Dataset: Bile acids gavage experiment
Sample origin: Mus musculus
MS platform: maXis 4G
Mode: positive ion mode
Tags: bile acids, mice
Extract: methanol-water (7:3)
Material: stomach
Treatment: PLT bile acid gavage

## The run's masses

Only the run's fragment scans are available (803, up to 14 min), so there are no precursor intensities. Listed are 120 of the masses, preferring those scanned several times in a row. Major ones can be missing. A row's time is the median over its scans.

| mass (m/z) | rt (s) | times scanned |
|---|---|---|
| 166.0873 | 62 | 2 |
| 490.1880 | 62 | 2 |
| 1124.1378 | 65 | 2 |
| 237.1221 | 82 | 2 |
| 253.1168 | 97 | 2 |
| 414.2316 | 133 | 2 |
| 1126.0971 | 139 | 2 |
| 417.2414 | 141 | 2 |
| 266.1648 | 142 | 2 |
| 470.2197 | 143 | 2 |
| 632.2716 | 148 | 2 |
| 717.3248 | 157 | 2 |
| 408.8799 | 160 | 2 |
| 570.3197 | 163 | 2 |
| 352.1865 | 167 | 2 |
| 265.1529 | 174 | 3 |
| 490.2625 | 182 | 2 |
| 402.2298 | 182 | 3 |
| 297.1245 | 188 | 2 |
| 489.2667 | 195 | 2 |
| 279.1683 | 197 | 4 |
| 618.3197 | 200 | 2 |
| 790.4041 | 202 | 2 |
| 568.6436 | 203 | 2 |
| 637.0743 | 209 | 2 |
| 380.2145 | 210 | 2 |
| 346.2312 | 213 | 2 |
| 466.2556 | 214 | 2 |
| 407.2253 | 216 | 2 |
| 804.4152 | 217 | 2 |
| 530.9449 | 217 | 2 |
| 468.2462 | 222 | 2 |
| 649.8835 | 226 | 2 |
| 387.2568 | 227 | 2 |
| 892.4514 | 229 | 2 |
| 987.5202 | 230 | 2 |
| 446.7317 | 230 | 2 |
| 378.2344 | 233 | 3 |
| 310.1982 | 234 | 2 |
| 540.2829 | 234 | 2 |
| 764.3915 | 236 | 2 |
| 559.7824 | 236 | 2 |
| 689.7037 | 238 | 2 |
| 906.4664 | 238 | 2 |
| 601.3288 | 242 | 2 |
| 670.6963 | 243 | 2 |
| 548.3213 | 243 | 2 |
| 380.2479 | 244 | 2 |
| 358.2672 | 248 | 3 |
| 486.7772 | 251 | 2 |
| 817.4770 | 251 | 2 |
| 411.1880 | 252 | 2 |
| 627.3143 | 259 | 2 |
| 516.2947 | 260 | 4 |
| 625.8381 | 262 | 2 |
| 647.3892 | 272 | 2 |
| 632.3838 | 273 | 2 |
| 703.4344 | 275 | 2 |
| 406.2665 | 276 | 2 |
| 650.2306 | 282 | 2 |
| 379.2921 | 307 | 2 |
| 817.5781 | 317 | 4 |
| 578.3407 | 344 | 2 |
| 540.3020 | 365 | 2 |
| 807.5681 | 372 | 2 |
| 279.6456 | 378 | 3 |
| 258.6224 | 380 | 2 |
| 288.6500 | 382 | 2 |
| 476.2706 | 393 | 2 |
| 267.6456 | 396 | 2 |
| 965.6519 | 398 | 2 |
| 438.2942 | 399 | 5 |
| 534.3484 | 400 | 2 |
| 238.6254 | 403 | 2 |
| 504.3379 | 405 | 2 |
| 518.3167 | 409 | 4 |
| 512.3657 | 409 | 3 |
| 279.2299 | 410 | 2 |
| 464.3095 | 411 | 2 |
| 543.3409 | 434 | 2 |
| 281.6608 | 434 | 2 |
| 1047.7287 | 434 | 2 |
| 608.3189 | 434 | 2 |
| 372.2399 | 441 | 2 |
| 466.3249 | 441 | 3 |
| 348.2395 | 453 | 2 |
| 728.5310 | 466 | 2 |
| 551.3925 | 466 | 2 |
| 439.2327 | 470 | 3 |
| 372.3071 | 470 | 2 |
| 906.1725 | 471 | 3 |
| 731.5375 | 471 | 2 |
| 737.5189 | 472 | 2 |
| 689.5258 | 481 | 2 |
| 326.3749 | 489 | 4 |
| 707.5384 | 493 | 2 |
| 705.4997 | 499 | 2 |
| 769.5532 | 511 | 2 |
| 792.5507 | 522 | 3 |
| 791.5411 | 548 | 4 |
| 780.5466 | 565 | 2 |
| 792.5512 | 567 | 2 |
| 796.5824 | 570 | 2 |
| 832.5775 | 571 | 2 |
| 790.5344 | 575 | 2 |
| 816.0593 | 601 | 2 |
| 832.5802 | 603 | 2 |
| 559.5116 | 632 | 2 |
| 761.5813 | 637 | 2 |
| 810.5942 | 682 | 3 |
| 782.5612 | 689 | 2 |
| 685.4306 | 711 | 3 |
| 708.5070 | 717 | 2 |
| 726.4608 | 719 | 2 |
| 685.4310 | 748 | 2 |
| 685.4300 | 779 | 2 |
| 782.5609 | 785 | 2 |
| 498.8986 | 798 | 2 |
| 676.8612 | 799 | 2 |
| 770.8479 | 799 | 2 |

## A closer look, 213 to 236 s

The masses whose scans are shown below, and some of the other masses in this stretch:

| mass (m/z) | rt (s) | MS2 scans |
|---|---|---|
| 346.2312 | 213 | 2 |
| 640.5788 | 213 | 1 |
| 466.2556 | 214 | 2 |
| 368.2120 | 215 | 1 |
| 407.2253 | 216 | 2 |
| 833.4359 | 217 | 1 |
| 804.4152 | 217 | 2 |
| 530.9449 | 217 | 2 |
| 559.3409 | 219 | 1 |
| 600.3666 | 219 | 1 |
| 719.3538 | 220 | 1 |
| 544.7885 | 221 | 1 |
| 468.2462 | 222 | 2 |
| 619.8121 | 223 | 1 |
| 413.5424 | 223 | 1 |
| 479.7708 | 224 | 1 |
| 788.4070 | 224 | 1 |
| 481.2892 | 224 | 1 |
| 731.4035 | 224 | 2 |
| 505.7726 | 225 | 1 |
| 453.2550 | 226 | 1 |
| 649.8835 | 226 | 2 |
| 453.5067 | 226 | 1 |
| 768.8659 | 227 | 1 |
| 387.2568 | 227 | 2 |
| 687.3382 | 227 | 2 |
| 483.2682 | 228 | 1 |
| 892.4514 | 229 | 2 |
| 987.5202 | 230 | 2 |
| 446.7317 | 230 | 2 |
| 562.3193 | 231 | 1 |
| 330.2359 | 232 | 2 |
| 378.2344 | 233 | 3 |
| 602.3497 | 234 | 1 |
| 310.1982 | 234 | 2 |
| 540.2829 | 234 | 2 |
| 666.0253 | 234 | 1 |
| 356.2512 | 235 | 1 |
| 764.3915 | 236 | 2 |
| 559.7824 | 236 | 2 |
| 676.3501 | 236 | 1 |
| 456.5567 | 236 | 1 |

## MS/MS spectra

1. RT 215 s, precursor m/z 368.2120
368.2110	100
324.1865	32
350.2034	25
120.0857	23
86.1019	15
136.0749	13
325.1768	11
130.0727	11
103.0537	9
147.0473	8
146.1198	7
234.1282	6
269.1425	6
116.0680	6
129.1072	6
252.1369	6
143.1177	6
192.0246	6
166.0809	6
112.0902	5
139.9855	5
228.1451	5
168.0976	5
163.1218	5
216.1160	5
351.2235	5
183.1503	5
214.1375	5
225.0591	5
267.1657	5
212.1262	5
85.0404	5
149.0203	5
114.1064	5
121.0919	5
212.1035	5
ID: Mass differences fit H2O to 350.2034. Low-mass fragments fit 85.0404 C3H5N2O+. No confident formula. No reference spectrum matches.

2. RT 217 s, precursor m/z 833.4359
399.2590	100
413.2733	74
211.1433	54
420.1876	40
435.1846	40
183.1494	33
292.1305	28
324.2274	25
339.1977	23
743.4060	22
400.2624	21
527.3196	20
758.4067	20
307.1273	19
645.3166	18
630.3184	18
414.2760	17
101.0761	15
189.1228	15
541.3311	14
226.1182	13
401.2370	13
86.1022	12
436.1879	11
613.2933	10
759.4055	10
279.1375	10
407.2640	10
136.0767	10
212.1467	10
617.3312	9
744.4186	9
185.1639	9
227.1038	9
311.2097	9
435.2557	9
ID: Mass differences fit C2H5NO2 to 758.4067. Low-mass fragments fit 136.0767 C8H10NO+. No confident formula. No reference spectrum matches.

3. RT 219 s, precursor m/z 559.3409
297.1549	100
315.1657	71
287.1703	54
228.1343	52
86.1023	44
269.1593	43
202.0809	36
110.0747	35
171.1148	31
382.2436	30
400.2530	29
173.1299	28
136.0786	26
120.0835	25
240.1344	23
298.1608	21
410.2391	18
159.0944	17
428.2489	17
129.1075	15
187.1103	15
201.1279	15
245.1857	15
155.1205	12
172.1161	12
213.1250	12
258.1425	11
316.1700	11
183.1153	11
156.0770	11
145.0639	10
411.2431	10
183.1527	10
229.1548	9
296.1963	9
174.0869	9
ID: Likely formula C25H46N6O8 ([M+H]+, ion C25H47N6O8+). (p = 0.92).
Peak assignments:
156.0770 C6H10N3O2+
173.1299 C8H17N2O2+
174.0869 C6H12N3O3+
187.1103 C11H13N3+•
201.1279 C14H17O+
213.1250 C10H17N2O3+
228.1343 C10H18N3O3+
229.1548 C11H21N2O3+
240.1344 C11H18N3O3+
245.1857 C12H25N2O3+
258.1425 C6H20N5O6+
287.1703 C12H23N4O4+
296.1963 C15H26N3O3+
315.1657 C13H23N4O5+
410.2391 C19H32N5O5+
411.2431 C16H35N4O8+
428.2489 C19H34N5O6+

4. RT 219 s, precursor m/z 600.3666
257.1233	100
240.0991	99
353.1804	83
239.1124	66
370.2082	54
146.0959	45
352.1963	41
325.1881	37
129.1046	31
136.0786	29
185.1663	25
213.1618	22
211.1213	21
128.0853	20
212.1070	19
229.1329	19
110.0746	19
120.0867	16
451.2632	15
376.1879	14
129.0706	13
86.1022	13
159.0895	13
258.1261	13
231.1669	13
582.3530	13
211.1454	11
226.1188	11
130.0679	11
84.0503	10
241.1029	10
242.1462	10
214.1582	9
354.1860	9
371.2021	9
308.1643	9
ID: The ion is C27H50N7O8+. This ion alone may not settle the call. (p = 0.93).
Peak assignments:
129.0706 C10H9+
146.0959 C10H12N+
185.1663 C10H21N2O+
211.1213 C11H17NO3+•
211.1454 C11H19N2O2+
212.1070 C14H14NO+
213.1618 C11H21N2O2+
214.1582 C15H20N+
226.1188 C10H16N3O3+
229.1329 C14H17N2O+
242.1462 C6H20N5O5+
370.2082 C16H28N5O5+
376.1879 C21H28O6+•

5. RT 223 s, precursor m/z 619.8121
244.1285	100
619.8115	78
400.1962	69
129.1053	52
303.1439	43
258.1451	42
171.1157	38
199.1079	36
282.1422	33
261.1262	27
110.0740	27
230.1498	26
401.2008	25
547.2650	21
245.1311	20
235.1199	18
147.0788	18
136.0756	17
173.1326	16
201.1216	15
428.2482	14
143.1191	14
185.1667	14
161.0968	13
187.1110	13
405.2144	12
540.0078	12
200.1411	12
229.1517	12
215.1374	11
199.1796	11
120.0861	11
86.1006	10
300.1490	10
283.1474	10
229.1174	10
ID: Low-mass fragments fit 173.1326 C13H17+, 143.1191 C7H15N2O+. No confident formula. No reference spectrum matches.

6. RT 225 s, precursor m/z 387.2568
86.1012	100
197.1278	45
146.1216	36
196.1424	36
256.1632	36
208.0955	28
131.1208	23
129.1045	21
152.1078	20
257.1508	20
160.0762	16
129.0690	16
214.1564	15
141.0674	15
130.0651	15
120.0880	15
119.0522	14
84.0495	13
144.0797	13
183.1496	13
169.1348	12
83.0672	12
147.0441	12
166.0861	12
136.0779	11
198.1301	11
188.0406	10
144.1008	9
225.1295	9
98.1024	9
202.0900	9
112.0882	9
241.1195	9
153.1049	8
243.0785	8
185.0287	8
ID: Low-mass fragments fit 169.1348 C9H17N2O+, 152.1078 C9H14NO+, 130.0651 C9H8N+. No confident formula. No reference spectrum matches.

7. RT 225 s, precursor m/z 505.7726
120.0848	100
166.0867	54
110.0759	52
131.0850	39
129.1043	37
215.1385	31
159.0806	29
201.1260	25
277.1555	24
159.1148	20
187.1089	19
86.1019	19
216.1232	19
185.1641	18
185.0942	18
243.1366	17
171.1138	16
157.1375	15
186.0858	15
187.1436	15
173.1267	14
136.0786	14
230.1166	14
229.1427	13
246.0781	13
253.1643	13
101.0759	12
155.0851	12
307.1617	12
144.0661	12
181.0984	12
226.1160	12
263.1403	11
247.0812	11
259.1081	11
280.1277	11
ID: Low-mass fragments fit 144.0661 C6H10NO3+. No confident formula. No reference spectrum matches.

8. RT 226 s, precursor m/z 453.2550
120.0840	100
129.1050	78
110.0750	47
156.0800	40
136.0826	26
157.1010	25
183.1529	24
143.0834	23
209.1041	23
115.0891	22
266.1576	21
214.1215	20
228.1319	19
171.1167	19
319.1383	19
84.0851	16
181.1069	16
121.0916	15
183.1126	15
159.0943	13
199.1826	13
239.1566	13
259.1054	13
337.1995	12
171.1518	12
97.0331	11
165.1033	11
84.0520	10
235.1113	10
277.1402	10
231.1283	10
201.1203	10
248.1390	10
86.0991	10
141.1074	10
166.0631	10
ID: Low-mass fragments fit 157.1010 C12H13+. No confident formula. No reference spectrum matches.

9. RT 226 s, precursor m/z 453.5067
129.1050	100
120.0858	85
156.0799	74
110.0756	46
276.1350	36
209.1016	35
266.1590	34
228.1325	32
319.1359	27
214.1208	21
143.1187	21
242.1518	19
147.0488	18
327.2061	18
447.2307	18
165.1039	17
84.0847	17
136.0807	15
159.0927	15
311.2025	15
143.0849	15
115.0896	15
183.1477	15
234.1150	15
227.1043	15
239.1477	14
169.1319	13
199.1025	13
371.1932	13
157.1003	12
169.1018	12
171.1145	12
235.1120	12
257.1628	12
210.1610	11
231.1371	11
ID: Low-mass fragments fit 169.1018 C13H13+, 143.1187 C7H15N2O+. No confident formula. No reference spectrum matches.

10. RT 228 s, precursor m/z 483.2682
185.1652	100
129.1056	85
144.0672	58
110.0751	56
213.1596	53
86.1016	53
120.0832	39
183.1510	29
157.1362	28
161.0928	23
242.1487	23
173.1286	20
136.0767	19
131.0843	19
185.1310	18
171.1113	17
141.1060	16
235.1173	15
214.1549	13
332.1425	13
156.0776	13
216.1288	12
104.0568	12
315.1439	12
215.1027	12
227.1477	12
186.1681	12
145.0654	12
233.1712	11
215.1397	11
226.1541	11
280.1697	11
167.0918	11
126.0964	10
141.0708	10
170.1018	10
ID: Low-mass fragments fit 141.0708 C11H9+, 136.0767 C8H10NO+. No confident formula. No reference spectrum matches.

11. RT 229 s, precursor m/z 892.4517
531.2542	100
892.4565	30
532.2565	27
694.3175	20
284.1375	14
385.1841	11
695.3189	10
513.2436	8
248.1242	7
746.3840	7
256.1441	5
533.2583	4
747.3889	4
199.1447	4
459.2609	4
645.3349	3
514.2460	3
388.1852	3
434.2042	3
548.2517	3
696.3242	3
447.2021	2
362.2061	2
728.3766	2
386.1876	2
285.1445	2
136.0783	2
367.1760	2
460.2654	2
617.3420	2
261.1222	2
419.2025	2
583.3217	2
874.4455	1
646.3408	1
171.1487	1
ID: [M+H]+ of C44H61N9O11; probably CC(C)C(N)C(=O)NC(C(=O)NC(Cc1ccc(O)cc1)C(=O)N1CCCC1C(=O)NC(Cc1c[nH]c2ccccc12)C(=O)NC(C(=O)NC(CCC(N)=O)C(=O)O)C(C)O)C(C)C or a near isomer. (p = 0.77).
Peak assignments:
256.1441 C15H18N3O+
892.4565 C44H62N9O11+ (precursor)

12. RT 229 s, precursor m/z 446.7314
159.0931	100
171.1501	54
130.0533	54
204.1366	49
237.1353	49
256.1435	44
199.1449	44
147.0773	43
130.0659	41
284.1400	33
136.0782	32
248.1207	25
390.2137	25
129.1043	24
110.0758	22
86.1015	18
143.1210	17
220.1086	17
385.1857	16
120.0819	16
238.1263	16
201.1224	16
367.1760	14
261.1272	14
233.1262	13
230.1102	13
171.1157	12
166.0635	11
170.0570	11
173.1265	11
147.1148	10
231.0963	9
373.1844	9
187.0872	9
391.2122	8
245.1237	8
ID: Low-mass fragments fit 130.0659 C9H8N+, 120.0819 C8H10N+. No confident formula. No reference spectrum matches.

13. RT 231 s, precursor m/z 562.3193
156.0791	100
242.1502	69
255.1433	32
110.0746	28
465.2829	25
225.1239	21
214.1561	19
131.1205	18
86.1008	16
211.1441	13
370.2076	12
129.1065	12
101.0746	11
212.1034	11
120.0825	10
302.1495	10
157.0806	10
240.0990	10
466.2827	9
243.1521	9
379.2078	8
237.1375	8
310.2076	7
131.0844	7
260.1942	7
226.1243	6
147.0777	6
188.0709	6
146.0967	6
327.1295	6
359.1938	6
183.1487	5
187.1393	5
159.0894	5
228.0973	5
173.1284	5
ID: Likely formula C28H43N5O7 ([M+H]+, ion C28H44N5O7+). A better scan would help confirm this. (p = 0.79).
Peak assignments:
146.0967 C10H12N+
147.0777 C5H11N2O3+
173.1284 C8H17N2O2+
183.1487 C10H19N2O+
188.0709 C11H10NO2+
211.1441 C11H19N2O2+
212.1034 C9H14N3O3+
214.1561 C10H20N3O2+
225.1239 C11H17N2O3+
228.0973 C9H14N3O4+
237.1375 C16H17N2+
240.0990 C10H14N3O4+
242.1502 C11H20N3O3+
255.1433 C10H23O7+
302.1495 C16H20N3O3+
310.2076 C11H28N5O5+
327.1295 C13H19N4O6+
359.1938 C15H27N4O6+
370.2076 C16H28N5O5+

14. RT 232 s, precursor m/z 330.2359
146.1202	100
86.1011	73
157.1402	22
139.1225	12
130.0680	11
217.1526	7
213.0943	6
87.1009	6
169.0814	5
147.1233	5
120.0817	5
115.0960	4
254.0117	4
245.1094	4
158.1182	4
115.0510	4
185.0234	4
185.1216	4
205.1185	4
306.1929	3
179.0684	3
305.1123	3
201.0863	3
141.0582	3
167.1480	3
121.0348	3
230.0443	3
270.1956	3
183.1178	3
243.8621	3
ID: Best ion formula, uncertain: C16H32N3O4+. A better scan would help confirm this. Much of the strong signal is not assigned to this ion.

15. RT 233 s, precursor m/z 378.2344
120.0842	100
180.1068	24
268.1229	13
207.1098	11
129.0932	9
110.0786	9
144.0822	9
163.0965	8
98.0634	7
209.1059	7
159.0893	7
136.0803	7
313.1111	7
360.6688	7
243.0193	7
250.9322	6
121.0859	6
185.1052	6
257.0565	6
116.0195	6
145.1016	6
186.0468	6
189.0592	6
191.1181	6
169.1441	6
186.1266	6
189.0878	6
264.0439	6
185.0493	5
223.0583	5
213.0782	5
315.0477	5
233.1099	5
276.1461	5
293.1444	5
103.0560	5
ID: Best ion formula, uncertain: C20H32N3O4+. A better scan would help confirm this. Much of the strong signal is not assigned to this ion.

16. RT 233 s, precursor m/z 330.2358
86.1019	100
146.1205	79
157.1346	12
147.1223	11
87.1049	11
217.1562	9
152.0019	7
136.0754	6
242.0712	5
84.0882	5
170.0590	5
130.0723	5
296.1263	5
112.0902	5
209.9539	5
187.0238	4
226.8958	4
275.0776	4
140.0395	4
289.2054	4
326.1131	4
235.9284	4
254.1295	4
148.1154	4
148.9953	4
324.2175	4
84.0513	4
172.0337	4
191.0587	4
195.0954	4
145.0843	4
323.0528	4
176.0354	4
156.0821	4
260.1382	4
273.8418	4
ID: Best ion formula, uncertain: C16H32N3O4+. A better scan would help confirm this. Much of the strong signal is not assigned to this ion.

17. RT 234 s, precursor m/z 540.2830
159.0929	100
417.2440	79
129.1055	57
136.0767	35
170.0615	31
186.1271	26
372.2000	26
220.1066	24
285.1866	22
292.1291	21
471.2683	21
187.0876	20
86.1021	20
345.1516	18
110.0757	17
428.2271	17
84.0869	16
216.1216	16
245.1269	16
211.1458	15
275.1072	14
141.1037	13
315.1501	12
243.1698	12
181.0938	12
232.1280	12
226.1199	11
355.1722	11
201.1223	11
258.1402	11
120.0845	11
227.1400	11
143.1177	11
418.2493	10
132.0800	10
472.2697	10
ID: Low-mass fragments fit 141.1037 C7H13N2O+, 136.0767 C8H10NO+. No confident formula. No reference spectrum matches.

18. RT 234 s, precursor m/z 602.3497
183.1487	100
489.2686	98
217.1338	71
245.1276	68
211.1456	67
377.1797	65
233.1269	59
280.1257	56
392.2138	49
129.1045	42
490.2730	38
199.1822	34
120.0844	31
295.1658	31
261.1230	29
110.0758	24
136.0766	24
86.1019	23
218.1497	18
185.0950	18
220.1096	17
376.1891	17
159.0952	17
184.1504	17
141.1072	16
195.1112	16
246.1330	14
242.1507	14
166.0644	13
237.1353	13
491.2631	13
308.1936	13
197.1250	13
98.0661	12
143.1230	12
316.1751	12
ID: Best ion formula, uncertain: C31H48N5O7+. (p = 0.54).
Peak assignments:
136.0766 C8H10NO+
166.0644 C12H8N+
183.1487 C10H19N2O+
197.1250 C5H17N4O4+
199.1822 C11H23N2O+
211.1456 C11H19N2O2+
217.1338 C13H17N2O+
218.1497 C9H20N3O3+
242.1507 C11H20N3O3+
261.1230 C14H17N2O3+
280.1257 C8H18N5O6+
295.1658 C15H23N2O4+
308.1936 C11H26N5O5+
376.1891 C19H26N3O5+
377.1797 C18H25N4O5+
392.2138 C15H30N5O7+
489.2686 C25H37N4O6+

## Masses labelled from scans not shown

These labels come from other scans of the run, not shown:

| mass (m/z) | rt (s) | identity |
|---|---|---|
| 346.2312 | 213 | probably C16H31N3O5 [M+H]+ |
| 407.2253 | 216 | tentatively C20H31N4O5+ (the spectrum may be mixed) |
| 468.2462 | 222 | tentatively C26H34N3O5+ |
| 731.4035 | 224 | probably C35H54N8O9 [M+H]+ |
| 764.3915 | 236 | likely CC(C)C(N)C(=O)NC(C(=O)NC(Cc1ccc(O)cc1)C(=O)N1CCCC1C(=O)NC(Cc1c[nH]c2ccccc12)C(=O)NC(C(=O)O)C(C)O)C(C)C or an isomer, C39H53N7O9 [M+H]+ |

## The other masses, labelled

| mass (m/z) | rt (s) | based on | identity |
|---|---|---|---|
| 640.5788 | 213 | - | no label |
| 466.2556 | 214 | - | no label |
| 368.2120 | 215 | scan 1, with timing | probably [M+Na]+ of the molecule that gives 346.2312 (C16H31N3O5) |
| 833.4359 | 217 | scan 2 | no label |
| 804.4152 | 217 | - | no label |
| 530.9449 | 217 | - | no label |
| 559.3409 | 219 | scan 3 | probably C25H46N6O8 [M+H]+ |
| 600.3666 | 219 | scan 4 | probably C27H50N7O8+ |
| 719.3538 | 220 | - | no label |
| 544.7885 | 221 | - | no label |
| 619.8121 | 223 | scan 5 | no label |
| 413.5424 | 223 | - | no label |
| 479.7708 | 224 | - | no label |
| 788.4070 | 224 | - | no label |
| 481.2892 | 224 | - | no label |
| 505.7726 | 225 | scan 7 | no label |
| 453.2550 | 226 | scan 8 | no label |
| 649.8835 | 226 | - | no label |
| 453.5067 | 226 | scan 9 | no label |
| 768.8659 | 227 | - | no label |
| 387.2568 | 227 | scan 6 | no label |
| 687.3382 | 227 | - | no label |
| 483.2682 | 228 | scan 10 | no label |
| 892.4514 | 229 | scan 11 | likely CC(C)C(N)C(=O)NC(C(=O)NC(Cc1ccc(O)cc1)C(=O)N1CCCC1C(=O)NC(Cc1c[nH]c2ccccc12)C(=O)NC(C(=O)NC(CCC(N)=O)C(=O)O)C(C)O)C(C)C or an isomer, C44H61N9O11 [M+H]+ |
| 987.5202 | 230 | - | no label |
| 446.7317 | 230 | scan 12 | no label |
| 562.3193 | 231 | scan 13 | probably C28H43N5O7 [M+H]+ |
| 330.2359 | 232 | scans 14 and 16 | tentatively C16H32N3O4+ (the spectrum may be mixed) |
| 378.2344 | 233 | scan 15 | tentatively C20H32N3O4+ (the spectrum may be mixed) |
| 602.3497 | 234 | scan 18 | tentatively C31H48N5O7+ |
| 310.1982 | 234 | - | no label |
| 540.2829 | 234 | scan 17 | no label |
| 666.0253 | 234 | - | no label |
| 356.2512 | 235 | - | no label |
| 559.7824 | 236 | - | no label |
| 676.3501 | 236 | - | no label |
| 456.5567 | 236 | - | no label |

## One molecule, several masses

- At 213 s, 2 masses probably come from one molecule, C16H31N3O5: 346.2312 [M+H]+ and 368.2120 [M+Na]+.